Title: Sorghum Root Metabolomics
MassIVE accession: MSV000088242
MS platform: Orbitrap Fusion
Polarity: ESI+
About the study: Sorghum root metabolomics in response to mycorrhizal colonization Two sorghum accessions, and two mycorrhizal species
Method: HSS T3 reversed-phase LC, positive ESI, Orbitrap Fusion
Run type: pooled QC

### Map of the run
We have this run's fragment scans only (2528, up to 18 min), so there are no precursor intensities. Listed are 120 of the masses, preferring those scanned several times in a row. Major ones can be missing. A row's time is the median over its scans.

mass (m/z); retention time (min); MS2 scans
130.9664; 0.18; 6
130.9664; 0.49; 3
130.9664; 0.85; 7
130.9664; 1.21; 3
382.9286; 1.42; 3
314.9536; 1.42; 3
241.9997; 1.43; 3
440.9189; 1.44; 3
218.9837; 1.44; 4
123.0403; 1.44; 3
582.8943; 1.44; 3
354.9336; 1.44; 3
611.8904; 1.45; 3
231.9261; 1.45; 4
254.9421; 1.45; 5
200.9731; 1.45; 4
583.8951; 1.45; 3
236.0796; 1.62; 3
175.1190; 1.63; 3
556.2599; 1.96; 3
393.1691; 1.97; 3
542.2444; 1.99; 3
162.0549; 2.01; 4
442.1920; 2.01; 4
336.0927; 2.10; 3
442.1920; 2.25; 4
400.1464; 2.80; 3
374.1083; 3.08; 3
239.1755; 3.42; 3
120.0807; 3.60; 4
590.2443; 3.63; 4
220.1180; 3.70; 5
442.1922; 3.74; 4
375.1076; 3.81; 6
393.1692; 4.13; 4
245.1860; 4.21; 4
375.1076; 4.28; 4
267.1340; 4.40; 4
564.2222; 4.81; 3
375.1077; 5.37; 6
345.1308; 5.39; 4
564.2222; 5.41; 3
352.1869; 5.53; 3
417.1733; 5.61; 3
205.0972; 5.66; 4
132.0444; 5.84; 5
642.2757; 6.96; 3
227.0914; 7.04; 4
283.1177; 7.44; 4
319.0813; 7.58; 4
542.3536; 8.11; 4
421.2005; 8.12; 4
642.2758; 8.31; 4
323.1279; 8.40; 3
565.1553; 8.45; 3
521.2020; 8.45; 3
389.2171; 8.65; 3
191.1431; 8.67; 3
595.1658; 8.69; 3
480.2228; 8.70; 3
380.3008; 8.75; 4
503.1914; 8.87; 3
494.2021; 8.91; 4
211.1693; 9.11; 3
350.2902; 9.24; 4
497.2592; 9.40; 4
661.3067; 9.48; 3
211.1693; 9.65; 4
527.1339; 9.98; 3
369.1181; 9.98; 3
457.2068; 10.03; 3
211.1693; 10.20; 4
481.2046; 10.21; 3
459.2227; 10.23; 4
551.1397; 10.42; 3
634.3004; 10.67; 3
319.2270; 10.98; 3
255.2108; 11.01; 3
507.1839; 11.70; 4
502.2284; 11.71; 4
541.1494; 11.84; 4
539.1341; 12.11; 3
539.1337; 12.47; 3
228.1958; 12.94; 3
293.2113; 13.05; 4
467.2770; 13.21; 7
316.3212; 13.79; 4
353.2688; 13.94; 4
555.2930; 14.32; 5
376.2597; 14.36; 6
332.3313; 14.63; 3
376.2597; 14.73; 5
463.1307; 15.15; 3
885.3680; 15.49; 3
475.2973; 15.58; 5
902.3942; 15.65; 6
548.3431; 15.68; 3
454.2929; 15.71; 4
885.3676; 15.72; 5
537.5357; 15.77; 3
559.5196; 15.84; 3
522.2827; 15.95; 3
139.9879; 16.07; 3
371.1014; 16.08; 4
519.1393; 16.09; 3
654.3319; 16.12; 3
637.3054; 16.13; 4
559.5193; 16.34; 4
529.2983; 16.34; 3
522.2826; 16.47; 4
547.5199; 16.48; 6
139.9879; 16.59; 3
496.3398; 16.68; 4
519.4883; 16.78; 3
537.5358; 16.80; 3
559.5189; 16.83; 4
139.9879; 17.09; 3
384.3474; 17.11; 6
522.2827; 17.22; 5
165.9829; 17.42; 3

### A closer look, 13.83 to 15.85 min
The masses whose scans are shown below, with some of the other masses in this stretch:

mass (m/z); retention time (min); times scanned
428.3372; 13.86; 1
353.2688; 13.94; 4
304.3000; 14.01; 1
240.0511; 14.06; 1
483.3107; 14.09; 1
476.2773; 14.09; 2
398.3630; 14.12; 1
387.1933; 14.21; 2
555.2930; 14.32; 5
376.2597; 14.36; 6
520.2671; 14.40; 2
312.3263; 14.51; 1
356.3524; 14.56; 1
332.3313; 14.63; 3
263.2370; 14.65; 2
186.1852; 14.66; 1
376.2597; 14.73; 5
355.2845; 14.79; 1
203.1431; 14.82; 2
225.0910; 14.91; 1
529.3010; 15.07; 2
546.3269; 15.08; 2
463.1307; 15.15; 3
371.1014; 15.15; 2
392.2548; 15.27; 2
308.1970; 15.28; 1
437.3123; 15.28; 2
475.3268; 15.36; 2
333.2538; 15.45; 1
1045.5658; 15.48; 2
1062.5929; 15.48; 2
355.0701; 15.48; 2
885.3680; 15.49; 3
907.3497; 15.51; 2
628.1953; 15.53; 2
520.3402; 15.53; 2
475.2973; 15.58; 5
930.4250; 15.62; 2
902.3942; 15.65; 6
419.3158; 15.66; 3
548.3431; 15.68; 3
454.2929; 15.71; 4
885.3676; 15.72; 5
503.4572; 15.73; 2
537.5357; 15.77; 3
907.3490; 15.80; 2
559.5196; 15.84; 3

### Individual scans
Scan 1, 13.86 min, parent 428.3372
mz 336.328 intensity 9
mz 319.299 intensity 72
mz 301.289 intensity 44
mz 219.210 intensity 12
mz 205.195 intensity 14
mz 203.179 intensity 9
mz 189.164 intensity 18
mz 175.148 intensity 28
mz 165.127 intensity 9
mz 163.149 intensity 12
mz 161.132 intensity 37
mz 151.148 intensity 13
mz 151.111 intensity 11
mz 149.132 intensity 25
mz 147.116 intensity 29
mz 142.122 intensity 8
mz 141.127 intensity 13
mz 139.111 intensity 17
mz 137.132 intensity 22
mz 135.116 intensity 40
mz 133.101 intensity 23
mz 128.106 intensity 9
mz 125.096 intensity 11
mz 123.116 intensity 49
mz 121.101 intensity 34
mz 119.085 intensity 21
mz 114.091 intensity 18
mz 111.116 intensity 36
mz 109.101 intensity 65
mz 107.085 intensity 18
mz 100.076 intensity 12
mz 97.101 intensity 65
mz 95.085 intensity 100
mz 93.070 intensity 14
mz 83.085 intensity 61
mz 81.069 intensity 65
Composition C24H46NO5+; not identified further. Confidence 0.96.
Annotated peaks: 81.069 C6H9+; 83.085 C6H11+; 93.070 C7H9+; 95.085 C7H11+; 97.101 C7H13+; 100.076 C5H10NO+; 107.085 C8H11+; 109.101 C8H13+; 111.116 C8H15+; 114.091 C6H12NO+; 119.085 C9H11+; 121.101 C9H13+; 123.116 C9H15+; 125.096 C8H13O+; 128.106 C7H14NO+; 133.101 C10H13+; 135.116 C10H15+; 137.132 C10H17+; 139.111 C9H15O+; 141.127 C9H17O+; 142.122 C8H16NO+; 147.116 C11H15+; 149.132 C11H17+; 151.111 C10H15O+; 151.148 C11H19+; 161.132 C12H17+; 163.149 C12H19+; 165.127 C11H17O+; 175.148 C13H19+; 189.164 C14H21+; 203.179 C15H23+; 205.195 C15H25+; 219.210 C16H27+; 319.299 C22H39O+

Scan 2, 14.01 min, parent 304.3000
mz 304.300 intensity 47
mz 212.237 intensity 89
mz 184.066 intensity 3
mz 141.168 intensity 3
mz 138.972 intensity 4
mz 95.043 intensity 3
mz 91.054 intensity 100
Composition C21H38N+; not identified further. Confidence 1.00.
Annotated peaks: 91.054 C7H7+; 212.237 C14H30N+; 304.300 C21H38N+ (precursor)

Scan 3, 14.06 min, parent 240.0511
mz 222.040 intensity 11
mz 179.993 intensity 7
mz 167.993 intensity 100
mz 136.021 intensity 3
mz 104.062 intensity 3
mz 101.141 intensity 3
Ion C11H14NOS2+, likely [M+H]+ of C11H13NOS2; structure open. Confidence 0.96.
Annotated peaks: 167.993 C7H6NS2+; 179.993 C8H6NS2+; 222.040 C11H12NS2+
Candidates for C11H13NOS2 [M+H]+, with the chance of each: 3-(1,3-benzothiazol-2-ylsulfanyl)butan-2-ol, CC(O)C(C)Sc1nc2ccccc2s1 23%; 1-(1,3-benzothiazol-2-ylsulfanyl)butan-2-ol, CCC(O)CSc1nc2ccccc2s1 16%; 4-(1,3-benzothiazol-2-ylsulfanyl)butan-2-ol, CC(O)CCSc1nc2ccccc2s1 5%; none of these 56%

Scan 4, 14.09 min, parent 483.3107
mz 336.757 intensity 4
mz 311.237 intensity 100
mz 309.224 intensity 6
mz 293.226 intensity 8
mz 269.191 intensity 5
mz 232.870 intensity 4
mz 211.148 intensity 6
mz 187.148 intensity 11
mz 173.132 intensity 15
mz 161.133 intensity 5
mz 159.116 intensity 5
Composition C30H43O5+; not identified further. Confidence 0.99.
Annotated peaks: 159.116 C12H15+; 173.132 C13H17+; 187.148 C14H19+; 211.148 C16H19+; 293.226 C22H29+; 311.237 C22H31O+

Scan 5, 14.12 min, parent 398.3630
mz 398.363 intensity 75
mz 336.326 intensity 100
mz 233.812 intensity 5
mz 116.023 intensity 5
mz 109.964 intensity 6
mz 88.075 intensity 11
Composition C24H48NO3+; not identified further.

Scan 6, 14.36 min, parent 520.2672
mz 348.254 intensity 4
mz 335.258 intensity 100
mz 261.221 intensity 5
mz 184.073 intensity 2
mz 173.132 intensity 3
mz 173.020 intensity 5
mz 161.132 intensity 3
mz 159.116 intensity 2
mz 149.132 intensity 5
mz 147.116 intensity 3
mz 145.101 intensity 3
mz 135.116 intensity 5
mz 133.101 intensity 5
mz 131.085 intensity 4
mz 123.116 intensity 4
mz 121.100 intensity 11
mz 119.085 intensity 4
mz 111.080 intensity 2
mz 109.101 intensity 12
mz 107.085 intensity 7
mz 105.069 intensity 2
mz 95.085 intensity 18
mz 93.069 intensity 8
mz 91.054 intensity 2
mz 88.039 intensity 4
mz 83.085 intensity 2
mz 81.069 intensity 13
Composition C24H43NO9P+; not identified further. Confidence 0.99.
Annotated peaks: 81.069 C6H9+; 93.069 C7H9+; 95.085 C7H11+; 107.085 C8H11+; 109.101 C8H13+; 121.100 C9H13+; 131.085 C10H11+; 133.101 C10H13+; 135.116 C10H15+; 149.132 C11H17+; 173.020 C3H10O6P+; 261.221 C18H29O+; 335.258 C21H35O3+

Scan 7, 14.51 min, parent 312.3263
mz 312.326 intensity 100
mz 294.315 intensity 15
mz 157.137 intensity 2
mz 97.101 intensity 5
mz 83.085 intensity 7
Composition C20H42NO+; not identified further. Confidence 1.00.
Annotated peaks: 83.085 C6H11+; 97.101 C7H13+; 294.315 C20H40N+; 312.326 C20H42NO+ (precursor)
Candidates for C20H41NO [M+H]+, with the chance of each: 2-[[(Z)-octadec-9-enyl]amino]ethanol, CCCCCCCCC=CCCCCCCCCNCCO 11%; none of these 89%

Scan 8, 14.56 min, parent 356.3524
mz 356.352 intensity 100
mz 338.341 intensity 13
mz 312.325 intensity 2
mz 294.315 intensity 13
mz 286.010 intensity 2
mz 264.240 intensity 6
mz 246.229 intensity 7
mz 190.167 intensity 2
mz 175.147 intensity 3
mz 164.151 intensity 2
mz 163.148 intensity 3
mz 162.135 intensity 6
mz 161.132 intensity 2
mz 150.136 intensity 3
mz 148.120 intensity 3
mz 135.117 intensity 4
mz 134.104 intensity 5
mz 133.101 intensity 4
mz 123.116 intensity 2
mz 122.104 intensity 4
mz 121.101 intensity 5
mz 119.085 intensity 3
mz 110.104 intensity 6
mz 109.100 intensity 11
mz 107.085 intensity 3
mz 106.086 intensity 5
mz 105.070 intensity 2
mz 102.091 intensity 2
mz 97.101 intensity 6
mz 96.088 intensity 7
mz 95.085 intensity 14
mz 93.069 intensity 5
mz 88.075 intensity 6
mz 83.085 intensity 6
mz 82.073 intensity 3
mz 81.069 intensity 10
Composition C22H46NO2+; not identified further. Confidence 0.98.
Annotated peaks: 81.069 C6H9+; 83.085 C6H11+; 88.075 C4H10NO+; 93.069 C7H9+; 95.085 C7H11+; 97.101 C7H13+; 102.091 C5H12NO+; 105.070 C8H9+; 106.086 C4H12NO2+; 107.085 C8H11+; 109.100 C8H13+; 119.085 C9H11+; 121.101 C9H13+; 123.116 C9H15+; 133.101 C10H13+; 135.117 C10H15+; 161.132 C12H17+; 163.148 C12H19+; 175.147 C13H19+; 294.315 C20H40N+; 312.325 C20H42NO+; 338.341 C22H44NO+; 356.352 C22H46NO2+ (precursor)

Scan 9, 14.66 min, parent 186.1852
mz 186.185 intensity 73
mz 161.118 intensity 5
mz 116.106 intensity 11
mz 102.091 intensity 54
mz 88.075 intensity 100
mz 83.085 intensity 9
Ion C11H24NO+, likely [M+H]+ of C11H23NO; structure open. Confidence 0.99.
Annotated peaks: 83.085 C6H11+; 88.075 C4H10NO+; 102.091 C5H12NO+; 116.106 C6H14NO+; 186.185 C11H24NO+ (precursor)
Candidates for C11H23NO [M+H]+, with the chance of each: undecanamide, CCCCCCCCCCC(N)=O 49%; none of these 51%

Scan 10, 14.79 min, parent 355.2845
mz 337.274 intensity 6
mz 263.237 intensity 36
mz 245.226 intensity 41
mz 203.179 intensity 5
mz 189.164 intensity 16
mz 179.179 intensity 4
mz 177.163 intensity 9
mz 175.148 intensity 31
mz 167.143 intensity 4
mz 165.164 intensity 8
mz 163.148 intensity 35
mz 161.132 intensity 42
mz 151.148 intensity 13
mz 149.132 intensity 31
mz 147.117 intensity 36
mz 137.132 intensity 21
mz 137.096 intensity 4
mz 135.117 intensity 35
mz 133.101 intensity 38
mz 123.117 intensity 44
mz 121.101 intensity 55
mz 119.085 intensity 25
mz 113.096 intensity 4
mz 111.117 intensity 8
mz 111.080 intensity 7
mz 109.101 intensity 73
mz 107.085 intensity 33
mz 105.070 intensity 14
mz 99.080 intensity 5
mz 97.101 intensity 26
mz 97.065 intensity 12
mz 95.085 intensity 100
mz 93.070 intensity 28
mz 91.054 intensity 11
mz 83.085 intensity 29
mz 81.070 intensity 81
Ion C21H39O4+, likely [M+H]+ of C21H38O4; structure open. Confidence 0.93. Likely class: Fatty Acyls.
Annotated peaks: 81.070 C6H9+; 83.085 C6H11+; 91.054 C7H7+; 93.070 C7H9+; 95.085 C7H11+; 97.065 C6H9O+; 97.101 C7H13+; 99.080 C6H11O+; 105.070 C8H9+; 107.085 C8H11+; 109.101 C8H13+; 111.080 C7H11O+; 111.117 C8H15+; 119.085 C9H11+; 121.101 C9H13+; 123.117 C9H15+; 133.101 C10H13+; 135.117 C10H15+; 137.096 C9H13O+; 137.132 C10H17+; 147.117 C11H15+; 149.132 C11H17+; 151.148 C11H19+; 161.132 C12H17+; 163.148 C12H19+; 165.164 C12H21+; 175.148 C13H19+; 177.163 C13H21+; 179.179 C13H23+; 189.164 C14H21+; 245.226 C18H29+; 263.237 C18H31O+

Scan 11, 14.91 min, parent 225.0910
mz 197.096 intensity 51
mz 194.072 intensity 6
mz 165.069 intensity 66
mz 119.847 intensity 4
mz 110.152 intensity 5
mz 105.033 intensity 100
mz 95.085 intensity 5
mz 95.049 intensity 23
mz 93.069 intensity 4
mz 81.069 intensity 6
Composition C15H13O2+; not identified further. Confidence 1.00.
Annotated peaks: 95.049 C6H7O+; 105.033 C7H5O+; 165.069 C13H9+; 197.096 C14H13O+
Candidates for C15H14O3 [M+H-H2O]+, with the chance of each: methyl 2-hydroxy-2,2-diphenylacetate, COC(=O)C(O)(c1ccccc1)c1ccccc1 12%; 2-hydroxy-2-methoxy-1,2-diphenylethanone, COC(O)(C(=O)c1ccccc1)c1ccccc1 (in silico) 6%; none of these 82%

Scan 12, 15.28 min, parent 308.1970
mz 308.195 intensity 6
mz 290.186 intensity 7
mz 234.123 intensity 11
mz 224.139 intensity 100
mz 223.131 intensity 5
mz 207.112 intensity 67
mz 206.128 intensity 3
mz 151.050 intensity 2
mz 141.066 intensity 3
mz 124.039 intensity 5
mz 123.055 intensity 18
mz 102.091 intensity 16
Composition C16H26N3O3+; not identified further. Confidence 1.00.
Annotated peaks: 102.091 C5H12NO+; 123.055 C6H7N2O+; 124.039 C6H6NO2+; 207.112 C11H15N2O2+; 223.131 C13H19O3+; 224.139 C11H18N3O2+; 234.123 C12H16N3O2+; 308.195 C16H26N3O3+ (precursor)

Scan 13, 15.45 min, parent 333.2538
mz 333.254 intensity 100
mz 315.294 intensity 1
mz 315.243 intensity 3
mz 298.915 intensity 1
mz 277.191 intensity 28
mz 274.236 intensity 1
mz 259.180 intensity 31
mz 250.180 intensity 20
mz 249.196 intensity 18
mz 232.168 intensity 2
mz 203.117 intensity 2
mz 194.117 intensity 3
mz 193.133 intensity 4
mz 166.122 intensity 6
Ion C20H33N2O2+, likely [M+H]+ of C20H32N2O2; structure open. Confidence 0.99.
Annotated peaks: 166.122 C10H16NO+; 193.133 C11H17N2O+; 194.117 C11H16NO2+; 203.117 C12H15N2O+; 232.168 C15H22NO+; 249.196 C15H25N2O+; 250.180 C15H24NO2+; 259.180 C16H23N2O+; 277.191 C16H25N2O2+; 315.243 C20H31N2O+; 333.254 C20H33N2O2+ (precursor)
Candidates for C20H32N2O2 [M+H]+, with the chance of each: CC(C)(C)C(=O)Nc1cc(NC(=O)C(C)(C)C)cc(C(C)(C)C)c1 (in silico) 20%; none of these 80%

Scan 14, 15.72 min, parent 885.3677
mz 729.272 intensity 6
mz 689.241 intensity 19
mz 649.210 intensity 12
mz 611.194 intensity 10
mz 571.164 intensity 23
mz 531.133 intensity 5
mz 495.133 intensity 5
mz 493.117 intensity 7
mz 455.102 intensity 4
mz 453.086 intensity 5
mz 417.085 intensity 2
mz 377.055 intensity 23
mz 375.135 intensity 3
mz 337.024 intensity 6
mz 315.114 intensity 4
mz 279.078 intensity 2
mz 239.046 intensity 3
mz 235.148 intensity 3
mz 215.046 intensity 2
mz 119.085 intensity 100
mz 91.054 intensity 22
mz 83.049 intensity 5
[M+H]+ of C53H58O8P2; best candidate, uncertain: CC(C)(c1ccccc1)c1ccc(OP2(=O)OCC3(CO2)COP(=O)(Oc2ccc(C(C)(C)c4ccccc4)cc2C(C)(C)c2ccccc2)OC3)c(C(C)(C)c2ccccc2)c1. Confidence 0.58.
Annotated peaks: 83.049 C5H7O+; 91.054 C7H7+; 119.085 C9H11+; 377.055 C14H19O8P2+; 453.086 C27H18O5P+; 495.133 C30H24O5P+; 729.272 C41H47O8P2+
Candidates for C53H58O8P2 [M+H]+, with the chance of each: CC(C)(c1ccccc1)c1ccc(OP2(=O)OCC3(CO2)COP(=O)(Oc2ccc(C(C)(C)c4ccccc4)cc2C(C)(C)c2ccccc2)OC3)c(C(C)(C)c2ccccc2)c1 58%; none of these 42%

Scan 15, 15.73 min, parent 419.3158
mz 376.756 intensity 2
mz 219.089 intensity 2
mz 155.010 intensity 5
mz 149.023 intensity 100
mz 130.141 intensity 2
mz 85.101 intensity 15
Tentatively Diisononyl phthalate, CC(C)CCCCCCOC(=O)c1ccccc1C(=O)OCCCCCCC(C)C or a related isomer (C26H42O4, [M+H]+). Confidence 0.52.
Annotated peaks: 85.101 C6H13+; 149.023 C8H5O3+

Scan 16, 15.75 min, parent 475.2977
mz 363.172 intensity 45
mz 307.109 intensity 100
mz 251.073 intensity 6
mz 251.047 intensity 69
[M+H]+ of C28H43O4P; best candidate, uncertain: bis(2,4-ditert-butylphenyl) hydrogen phosphate, CC(C)(C)c1ccc(OP(=O)(O)Oc2ccc(C(C)(C)C)cc2C(C)(C)C)c(C(C)(C)C)c1. Confidence 0.58.
Annotated peaks: 251.047 C12H12O4P+; 307.109 C16H20O4P+
Candidates for C28H43O4P [M+H]+, with the chance of each: bis(2,4-ditert-butylphenyl) hydrogen phosphate, CC(C)(C)c1ccc(OP(=O)(O)Oc2ccc(C(C)(C)C)cc2C(C)(C)C)c(C(C)(C)C)c1 58%; none of these 42%

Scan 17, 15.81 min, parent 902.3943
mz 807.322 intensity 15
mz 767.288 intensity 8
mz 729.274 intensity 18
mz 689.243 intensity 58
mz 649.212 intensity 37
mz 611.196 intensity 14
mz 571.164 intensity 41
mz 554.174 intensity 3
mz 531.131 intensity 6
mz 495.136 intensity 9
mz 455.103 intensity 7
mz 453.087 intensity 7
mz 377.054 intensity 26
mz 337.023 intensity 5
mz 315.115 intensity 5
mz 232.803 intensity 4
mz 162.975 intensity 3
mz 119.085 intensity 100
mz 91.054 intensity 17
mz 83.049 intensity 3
Elutes with scan 14, and together they fit one molecule, C53H58O8P2, as [M+H]+ there and [M+NH4]+ here. That would make the ion C53H62NO8P2+.
Annotated peaks: 91.054 C7H7+; 119.085 C9H11+; 315.115 C25H15+; 337.023 C11H15O8P2+; 377.054 C14H19O8P2+; 453.087 C27H18O5P+; 455.103 C27H20O5P+; 495.136 C37H19O2+; 531.131 C26H29O8P2+; 611.196 C39H32O5P+; 649.212 C42H34O5P+; 689.243 C41H41NO5P2+•; 729.274 C44H45NO5P2+•; 767.288 C44H49O8P2+; 807.322 C50H51NO5P2+•

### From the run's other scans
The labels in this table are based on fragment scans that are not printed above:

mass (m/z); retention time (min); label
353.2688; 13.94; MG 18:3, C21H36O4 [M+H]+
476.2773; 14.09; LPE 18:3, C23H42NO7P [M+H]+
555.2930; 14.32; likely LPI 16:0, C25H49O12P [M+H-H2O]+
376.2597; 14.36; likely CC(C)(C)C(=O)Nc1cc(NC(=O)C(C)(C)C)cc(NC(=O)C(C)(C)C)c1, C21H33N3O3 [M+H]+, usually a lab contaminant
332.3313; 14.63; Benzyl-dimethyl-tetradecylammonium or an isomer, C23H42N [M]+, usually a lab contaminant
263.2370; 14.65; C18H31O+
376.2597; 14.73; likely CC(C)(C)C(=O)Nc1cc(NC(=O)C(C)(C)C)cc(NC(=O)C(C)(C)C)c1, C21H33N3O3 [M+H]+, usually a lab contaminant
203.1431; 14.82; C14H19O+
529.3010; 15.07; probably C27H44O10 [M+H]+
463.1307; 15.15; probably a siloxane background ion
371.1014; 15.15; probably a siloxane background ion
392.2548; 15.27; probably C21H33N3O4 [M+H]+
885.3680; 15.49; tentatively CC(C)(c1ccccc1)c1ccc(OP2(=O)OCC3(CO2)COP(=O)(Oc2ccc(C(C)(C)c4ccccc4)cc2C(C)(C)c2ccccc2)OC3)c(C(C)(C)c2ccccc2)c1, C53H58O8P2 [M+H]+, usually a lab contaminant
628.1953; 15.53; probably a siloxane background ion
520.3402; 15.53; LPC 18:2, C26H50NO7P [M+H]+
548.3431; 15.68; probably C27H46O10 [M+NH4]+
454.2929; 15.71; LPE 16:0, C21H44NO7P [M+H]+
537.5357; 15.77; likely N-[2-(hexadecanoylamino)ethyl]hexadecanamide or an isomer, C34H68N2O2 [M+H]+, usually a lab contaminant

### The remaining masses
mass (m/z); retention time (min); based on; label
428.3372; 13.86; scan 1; C24H46NO5+
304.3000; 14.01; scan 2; C21H38N+
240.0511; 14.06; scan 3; probably C11H13NOS2 [M+H]+
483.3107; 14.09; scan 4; C30H43O5+
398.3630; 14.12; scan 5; probably C24H48NO3+
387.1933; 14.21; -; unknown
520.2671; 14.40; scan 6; C24H43NO9P+
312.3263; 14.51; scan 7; C20H42NO+
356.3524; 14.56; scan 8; C22H46NO2+
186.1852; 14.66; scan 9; probably C11H23NO [M+H]+
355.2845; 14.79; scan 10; probably C21H38O4 [M+H]+
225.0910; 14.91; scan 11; C15H13O2+
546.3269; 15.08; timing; probably [M+NH4]+ of the molecule that gives 529.3010 (C27H44O10)
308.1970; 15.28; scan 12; C16H26N3O3+
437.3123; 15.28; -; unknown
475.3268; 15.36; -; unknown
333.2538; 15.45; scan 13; probably C20H32N2O2 [M+H]+
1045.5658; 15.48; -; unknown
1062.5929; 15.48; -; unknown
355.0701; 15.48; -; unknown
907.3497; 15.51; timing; probably [M+Na]+ of the molecule that gives 885.3680 (C53H58O8P2), usually a lab contaminant
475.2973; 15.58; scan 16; tentatively bis(2,4-ditert-butylphenyl) hydrogen phosphate, C28H43O4P [M+H]+, usually a lab contaminant
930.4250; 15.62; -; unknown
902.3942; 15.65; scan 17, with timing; probably [M+NH4]+ of the molecule that gives 885.3676 (C53H58O8P2), usually a lab contaminant
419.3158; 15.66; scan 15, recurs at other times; tentatively Diisononyl phthalate or an isomer, C26H42O4 [M+H]+, usually a lab contaminant (perhaps background, or a peak's tail)
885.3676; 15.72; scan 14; tentatively CC(C)(c1ccccc1)c1ccc(OP2(=O)OCC3(CO2)COP(=O)(Oc2ccc(C(C)(C)c4ccccc4)cc2C(C)(C)c2ccccc2)OC3)c(C(C)(C)c2ccccc2)c1, C53H58O8P2 [M+H]+, usually a lab contaminant
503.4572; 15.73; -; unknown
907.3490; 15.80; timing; probably [M+Na]+ of the molecule that gives 885.3676 (C53H58O8P2), usually a lab contaminant
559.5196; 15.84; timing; probably [M+Na]+ of the molecule that gives 537.5357 (likely N-[2-(hexadecanoylamino)ethyl]hexadecanamide or an isomer), usually a lab contaminant

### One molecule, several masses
- At 15.07 min, 2 masses probably come from one molecule, C27H44O10: 529.3010 [M+H]+ and 546.3269 [M+NH4]+.
- At 15.49 min, 2 masses probably come from one molecule, tentatively CC(C)(c1ccccc1)c1ccc(OP2(=O)OCC3(CO2)COP(=O)(Oc2ccc(C(C)(C)c4ccccc4)cc2C(C)(C)c2ccccc2)OC3)c(C(C)(C)c2ccccc2)c1 (C53H58O8P2), usually a lab contaminant: 885.3680 [M+H]+ and 907.3497 [M+Na]+.
- At 15.72 min, 3 masses probably come from one molecule, tentatively CC(C)(c1ccccc1)c1ccc(OP2(=O)OCC3(CO2)COP(=O)(Oc2ccc(C(C)(C)c4ccccc4)cc2C(C)(C)c2ccccc2)OC3)c(C(C)(C)c2ccccc2)c1 (C53H58O8P2), usually a lab contaminant: 885.3676 [M+H]+, 907.3490 [M+Na]+ and 902.3942 [M+NH4]+.
- At 15.77 min, 2 masses probably come from one molecule, likely N-[2-(hexadecanoylamino)ethyl]hexadecanamide or an isomer (C34H68N2O2), usually a lab contaminant: 537.5357 [M+H]+ and 559.5196 [M+Na]+.